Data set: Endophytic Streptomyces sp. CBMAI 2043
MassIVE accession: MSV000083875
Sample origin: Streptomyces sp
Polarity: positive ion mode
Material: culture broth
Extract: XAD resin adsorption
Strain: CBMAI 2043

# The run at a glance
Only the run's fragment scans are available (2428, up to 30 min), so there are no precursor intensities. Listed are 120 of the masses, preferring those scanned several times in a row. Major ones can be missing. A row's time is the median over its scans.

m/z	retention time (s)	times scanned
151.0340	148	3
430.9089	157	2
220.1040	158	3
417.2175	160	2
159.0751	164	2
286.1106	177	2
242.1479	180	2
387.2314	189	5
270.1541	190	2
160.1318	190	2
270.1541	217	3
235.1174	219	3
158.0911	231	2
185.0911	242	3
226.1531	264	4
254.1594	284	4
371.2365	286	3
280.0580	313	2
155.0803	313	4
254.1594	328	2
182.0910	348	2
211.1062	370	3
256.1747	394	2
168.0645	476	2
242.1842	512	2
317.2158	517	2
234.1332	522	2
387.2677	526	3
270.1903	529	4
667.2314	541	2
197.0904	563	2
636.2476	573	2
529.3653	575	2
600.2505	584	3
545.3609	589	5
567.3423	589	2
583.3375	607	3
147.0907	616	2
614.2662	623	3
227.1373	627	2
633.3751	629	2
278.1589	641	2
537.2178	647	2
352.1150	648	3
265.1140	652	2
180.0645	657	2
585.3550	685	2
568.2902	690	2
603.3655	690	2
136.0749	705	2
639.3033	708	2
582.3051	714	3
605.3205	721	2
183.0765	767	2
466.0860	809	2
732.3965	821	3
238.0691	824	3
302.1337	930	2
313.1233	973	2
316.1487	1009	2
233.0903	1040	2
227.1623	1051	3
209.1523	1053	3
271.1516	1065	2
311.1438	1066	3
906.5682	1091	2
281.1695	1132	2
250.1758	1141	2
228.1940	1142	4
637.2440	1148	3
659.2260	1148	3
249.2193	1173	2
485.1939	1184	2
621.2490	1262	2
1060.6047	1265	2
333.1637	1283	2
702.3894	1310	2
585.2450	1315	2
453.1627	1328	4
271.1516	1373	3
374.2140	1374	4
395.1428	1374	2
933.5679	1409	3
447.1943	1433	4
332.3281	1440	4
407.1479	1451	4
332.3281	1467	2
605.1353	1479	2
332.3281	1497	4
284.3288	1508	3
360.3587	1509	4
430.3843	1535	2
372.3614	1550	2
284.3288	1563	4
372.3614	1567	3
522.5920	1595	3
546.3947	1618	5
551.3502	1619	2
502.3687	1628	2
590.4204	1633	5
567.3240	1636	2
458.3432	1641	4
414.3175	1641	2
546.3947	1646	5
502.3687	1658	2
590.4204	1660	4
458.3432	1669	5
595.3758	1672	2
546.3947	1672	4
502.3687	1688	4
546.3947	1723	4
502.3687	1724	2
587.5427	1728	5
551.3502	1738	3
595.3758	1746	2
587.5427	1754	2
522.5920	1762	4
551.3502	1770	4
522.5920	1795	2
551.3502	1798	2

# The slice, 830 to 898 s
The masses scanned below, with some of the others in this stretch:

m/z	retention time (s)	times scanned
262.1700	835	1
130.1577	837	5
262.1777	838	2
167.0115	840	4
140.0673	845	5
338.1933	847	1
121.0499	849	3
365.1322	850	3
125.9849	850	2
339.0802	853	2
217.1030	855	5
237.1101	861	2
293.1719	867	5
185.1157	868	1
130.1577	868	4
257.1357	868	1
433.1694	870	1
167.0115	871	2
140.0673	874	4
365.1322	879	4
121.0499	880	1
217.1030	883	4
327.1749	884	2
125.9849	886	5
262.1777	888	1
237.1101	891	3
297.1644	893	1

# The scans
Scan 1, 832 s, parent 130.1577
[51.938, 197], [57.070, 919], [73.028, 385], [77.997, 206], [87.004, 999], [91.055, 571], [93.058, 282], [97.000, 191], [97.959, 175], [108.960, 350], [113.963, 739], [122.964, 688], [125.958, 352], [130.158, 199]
Ion formula probably C8H20N+. Much of the strong signal is not assigned to this ion.

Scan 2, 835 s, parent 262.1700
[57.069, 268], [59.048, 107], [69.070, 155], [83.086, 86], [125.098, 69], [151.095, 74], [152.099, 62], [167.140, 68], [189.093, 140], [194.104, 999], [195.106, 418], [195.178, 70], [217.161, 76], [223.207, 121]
Small ions: 83.086 C6H11+, 69.070 C5H9+.

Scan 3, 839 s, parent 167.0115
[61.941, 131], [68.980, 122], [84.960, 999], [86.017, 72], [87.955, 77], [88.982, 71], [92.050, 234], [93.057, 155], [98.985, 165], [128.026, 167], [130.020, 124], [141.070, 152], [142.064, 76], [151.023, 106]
Unknown.

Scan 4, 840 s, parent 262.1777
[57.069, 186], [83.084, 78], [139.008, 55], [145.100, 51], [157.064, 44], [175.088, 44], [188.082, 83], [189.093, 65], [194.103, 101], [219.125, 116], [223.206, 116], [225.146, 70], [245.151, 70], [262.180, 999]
The ion is C16H24NO2+.

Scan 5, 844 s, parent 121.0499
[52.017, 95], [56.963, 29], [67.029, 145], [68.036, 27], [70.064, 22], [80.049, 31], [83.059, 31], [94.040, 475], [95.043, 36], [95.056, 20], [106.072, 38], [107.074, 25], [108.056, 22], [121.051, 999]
Ion C5H5N4+, likely [M+H]+ of C5H4N4; structure open. This scan alone may not settle the call. Estimated probability 0.93.
Peak formulas, by exact mass: 67.029 = C3H3N2+ loss of C2H2N2 | 94.040 = C4H4N3+ loss of HCN | 121.051 = precursor
Structure candidates for C5H4N4 [M+H]+, most likely first: 34% Purine, c1ncc2nc[nH]c2n1 | 5% 1H-pyrrolo[2,3-d]imidazol-5-imine, N=C1C=c2[nH]cnc2=N1 | 4% 2-(1H-azirin-2-yl)-1,3,5-triazine, C1=C(c2ncncn2)N1 | 3% 2,4,7,8-tetrazabicyclo[4.2.1]nona-1(8),2,4,6(9)-tetraene, C1=NC=Nc2cc1[nH]n2 | 54% not listed

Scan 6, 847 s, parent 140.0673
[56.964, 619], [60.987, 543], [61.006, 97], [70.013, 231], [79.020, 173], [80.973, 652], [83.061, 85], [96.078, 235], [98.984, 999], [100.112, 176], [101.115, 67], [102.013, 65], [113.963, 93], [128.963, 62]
Losses from the precursor: CO2 to 96.078.

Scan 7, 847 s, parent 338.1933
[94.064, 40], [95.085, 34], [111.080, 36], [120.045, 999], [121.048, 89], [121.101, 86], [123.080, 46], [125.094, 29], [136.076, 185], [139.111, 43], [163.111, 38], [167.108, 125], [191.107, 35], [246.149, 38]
Level 3: C18H27NO5 | [M+H]+ | 9-(4-Aminophenyl)-3,7-dihydroxy-2,4,6-trimethyl-9-oxo-nonanoic acid or isomer | CC(CC(C)C(O)C(C)C(=O)O)C(O)CC(=O)c1ccc(N)cc1.
Peak formulas, by exact mass: 94.064 = C6H8N+ | 95.085 = C7H11+ | 111.080 = C7H11O+ | 120.045 = C7H6NO+ | 121.101 = C9H13+ | 123.080 = C8H11O+ | 136.076 = C8H10NO+ | 139.111 = C9H15O+ | 163.111 = C11H15O+ | 167.108 = C10H15O2+ | 191.107 = C12H15O2+ | 246.149 = C15H20NO2+ loss of C3H8O3

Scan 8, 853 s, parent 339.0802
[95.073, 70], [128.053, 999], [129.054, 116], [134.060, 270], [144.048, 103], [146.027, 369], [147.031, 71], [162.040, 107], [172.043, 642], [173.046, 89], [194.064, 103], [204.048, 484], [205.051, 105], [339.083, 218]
Ion C15H19N2O3S2+, likely [M+H]+ of C15H18N2O3S2; structure open. Estimated probability 0.96.
Peak formulas, by exact mass: 128.053 = C6H10NS+ | 134.060 = C8H8NO+ | 144.048 = C6H10NOS+ | 146.027 = C5H8NO2S+ | 162.040 = C6H12NS2+ | 172.043 = C7H10NO2S+ | 194.064 = C10H12NOS+ | 204.048 = C11H10NOS+ | 339.083 = precursor

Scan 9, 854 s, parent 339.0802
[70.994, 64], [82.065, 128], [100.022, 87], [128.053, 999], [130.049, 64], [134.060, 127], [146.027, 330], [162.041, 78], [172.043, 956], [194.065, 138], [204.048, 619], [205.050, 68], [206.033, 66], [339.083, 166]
Ion C15H19N2O3S2+, likely [M+H]+ of C15H18N2O3S2; structure open. Estimated probability 0.97.
Peak formulas, by exact mass: 82.065 = C5H8N+ | 100.022 = C4H6NS+ | 128.053 = C6H10NS+ | 134.060 = C8H8NO+ | 146.027 = C5H8NO2S+ | 162.041 = C6H12NS2+ | 172.043 = C7H10NO2S+ | 204.048 = C11H10NOS+ | 339.083 = precursor

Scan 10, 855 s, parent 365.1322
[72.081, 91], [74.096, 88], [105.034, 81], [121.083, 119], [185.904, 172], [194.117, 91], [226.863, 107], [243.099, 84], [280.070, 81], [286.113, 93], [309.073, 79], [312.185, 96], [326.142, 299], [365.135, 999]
Losses from the precursor: C4H8 to 309.073. Small ions: 74.096 C4H12N+, 72.081 C4H10N+.

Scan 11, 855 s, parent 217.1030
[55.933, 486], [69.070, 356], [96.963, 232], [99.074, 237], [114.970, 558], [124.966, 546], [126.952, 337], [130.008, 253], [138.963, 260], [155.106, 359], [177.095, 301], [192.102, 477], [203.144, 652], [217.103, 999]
Small ions: 69.070 C5H9+.

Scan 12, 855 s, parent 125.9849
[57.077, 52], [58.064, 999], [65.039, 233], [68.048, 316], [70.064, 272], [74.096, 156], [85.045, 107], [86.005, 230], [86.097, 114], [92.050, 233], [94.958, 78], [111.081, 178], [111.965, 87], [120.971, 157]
No confident match or formula.

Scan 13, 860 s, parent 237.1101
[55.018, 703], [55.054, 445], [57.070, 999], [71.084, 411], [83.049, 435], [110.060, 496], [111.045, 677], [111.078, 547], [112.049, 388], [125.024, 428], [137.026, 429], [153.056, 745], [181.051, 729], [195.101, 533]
The ion is C13H17O4+.

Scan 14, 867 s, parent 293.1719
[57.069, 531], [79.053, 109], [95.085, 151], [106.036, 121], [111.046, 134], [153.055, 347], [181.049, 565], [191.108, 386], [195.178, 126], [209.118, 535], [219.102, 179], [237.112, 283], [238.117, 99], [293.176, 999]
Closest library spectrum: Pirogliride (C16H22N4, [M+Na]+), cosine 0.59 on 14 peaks; too weak to name it. Formula candidates: C17H25O4+ 0.66. The first would be C17H24O4 as [M+H]+. Under C17H25O4+: assigned product ions: 237.112 C13H17O4+, 219.102 C13H15O3+, 209.118 C12H17O3+, 191.108 C12H15O2+, 181.049 C9H9O4+, 153.055 C8H9O3+, 79.053 C6H7+, 57.069 C4H9+. Losses from the precursor: C4H8 to 237.112.

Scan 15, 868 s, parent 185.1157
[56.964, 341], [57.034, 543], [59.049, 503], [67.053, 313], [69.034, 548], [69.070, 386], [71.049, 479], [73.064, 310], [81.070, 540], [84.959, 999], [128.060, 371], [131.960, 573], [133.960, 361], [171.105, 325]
Ion formula probably C10H17O3+. Much of the strong signal is not assigned to this ion.

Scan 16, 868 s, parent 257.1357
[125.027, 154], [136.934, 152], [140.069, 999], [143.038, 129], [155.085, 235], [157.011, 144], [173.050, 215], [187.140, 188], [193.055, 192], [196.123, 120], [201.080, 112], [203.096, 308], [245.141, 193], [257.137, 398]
Small ions: 155.085 C12H11+.

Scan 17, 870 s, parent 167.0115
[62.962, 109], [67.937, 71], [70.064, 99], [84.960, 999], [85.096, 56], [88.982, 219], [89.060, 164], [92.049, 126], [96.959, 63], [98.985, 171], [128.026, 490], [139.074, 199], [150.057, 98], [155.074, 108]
Small ions: 92.049 C6H6N+.

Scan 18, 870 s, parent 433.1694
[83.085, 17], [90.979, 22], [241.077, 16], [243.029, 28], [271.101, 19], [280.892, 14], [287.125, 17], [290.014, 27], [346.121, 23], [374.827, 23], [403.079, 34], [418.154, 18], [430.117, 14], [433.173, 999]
Ion formula probably C23H26N2NaO5+.

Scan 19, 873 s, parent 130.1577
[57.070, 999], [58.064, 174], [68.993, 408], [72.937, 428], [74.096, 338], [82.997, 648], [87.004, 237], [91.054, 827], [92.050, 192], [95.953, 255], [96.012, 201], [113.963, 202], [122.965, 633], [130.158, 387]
The ion is C8H20N+. Much of the strong signal is not assigned to this ion.

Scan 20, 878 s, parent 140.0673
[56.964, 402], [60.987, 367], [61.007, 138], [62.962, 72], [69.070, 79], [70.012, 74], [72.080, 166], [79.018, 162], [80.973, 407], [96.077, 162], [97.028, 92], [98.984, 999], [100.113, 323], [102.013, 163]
Small ions: 72.080 C4H10N+, 69.070 C5H9+.

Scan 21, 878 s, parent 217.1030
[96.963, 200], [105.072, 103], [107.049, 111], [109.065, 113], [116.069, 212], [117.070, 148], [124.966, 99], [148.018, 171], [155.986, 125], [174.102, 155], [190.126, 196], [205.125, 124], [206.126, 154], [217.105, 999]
Small ions: 117.070 C9H9+.

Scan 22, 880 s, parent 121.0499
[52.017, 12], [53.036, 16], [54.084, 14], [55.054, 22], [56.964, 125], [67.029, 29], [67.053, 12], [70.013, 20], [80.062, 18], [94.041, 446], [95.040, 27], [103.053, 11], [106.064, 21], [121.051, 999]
Ion C5H5N4+, likely [M+H]+ of C5H4N4; structure open. The call may need more than this one scan. Estimated probability 0.70.
Peak formulas, by exact mass: 67.029 = C3H3N2+ loss of C2H2N2 | 94.041 = C4H4N3+ loss of HCN | 121.051 = precursor
Structure candidates for C5H4N4 [M+H]+, most likely first: 51% Purine, c1ncc2nc[nH]c2n1 | 49% not listed

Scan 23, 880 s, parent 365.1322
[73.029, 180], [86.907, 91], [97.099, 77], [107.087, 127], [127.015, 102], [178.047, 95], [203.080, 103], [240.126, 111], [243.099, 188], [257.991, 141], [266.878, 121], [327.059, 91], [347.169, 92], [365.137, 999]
Ion formula probably C20H22NaO5+.

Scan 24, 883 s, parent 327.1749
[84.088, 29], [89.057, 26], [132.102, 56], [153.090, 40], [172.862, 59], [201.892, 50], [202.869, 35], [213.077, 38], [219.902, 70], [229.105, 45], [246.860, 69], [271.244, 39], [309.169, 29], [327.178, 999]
Unknown.

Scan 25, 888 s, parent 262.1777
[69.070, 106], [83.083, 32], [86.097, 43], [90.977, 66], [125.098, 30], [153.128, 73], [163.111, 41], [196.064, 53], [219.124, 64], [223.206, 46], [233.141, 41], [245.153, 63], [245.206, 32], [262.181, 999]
The ion is C16H24NO2+.

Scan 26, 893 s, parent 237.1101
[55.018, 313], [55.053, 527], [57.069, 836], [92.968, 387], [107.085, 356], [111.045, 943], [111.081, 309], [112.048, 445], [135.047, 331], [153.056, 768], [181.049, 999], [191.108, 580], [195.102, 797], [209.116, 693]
The ion is C13H17O4+.

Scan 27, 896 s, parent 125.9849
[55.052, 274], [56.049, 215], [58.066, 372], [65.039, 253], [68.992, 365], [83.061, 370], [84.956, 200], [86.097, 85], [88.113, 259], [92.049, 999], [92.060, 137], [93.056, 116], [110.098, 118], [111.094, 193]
Not annotated.

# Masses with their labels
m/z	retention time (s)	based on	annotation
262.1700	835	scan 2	unknown
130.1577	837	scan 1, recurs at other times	tentatively C8H20N+ (the spectrum may be mixed) (perhaps background, or a peak's tail)
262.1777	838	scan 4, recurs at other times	probably C16H24NO2+ (perhaps background, or a peak's tail)
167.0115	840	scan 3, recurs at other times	unknown (perhaps background, or a peak's tail)
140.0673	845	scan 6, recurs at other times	unknown (perhaps background, or a peak's tail)
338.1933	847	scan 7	tentatively 9-(4-Aminophenyl)-3,7-dihydroxy-2,4,6-trimethyl-9-oxo-nonanoic acid or an isomer, C18H27NO5 [M+H]+
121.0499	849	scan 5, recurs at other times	probably C5H4N4 [M+H]+ (perhaps background, or a peak's tail)
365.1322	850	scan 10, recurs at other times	unknown (perhaps background, or a peak's tail)
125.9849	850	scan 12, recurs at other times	unknown (perhaps background, or a peak's tail)
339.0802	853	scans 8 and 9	probably C15H18N2O3S2 [M+H]+
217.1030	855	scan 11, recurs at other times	unknown (perhaps background, or a peak's tail)
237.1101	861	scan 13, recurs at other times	probably C13H17O4+ (perhaps background, or a peak's tail)
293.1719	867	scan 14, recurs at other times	unknown (perhaps background, or a peak's tail)
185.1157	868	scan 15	tentatively C10H17O3+ (the spectrum may be mixed)
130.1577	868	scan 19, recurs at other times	probably C8H20N+ (the spectrum may be mixed) (perhaps background, or a peak's tail)
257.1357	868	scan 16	unknown
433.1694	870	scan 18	tentatively C23H26N2NaO5+
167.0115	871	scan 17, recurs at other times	unknown (perhaps background, or a peak's tail)
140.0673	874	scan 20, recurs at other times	unknown (perhaps background, or a peak's tail)
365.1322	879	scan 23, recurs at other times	tentatively C20H22NaO5+ (perhaps background, or a peak's tail)
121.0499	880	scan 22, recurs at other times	probably C5H4N4 [M+H]+ (perhaps background, or a peak's tail)
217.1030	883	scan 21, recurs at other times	unknown (perhaps background, or a peak's tail)
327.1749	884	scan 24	unknown
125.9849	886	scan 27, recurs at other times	unknown (perhaps background, or a peak's tail)
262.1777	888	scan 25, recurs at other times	probably C16H24NO2+ (perhaps background, or a peak's tail)
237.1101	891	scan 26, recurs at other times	probably C13H17O4+ (perhaps background, or a peak's tail)
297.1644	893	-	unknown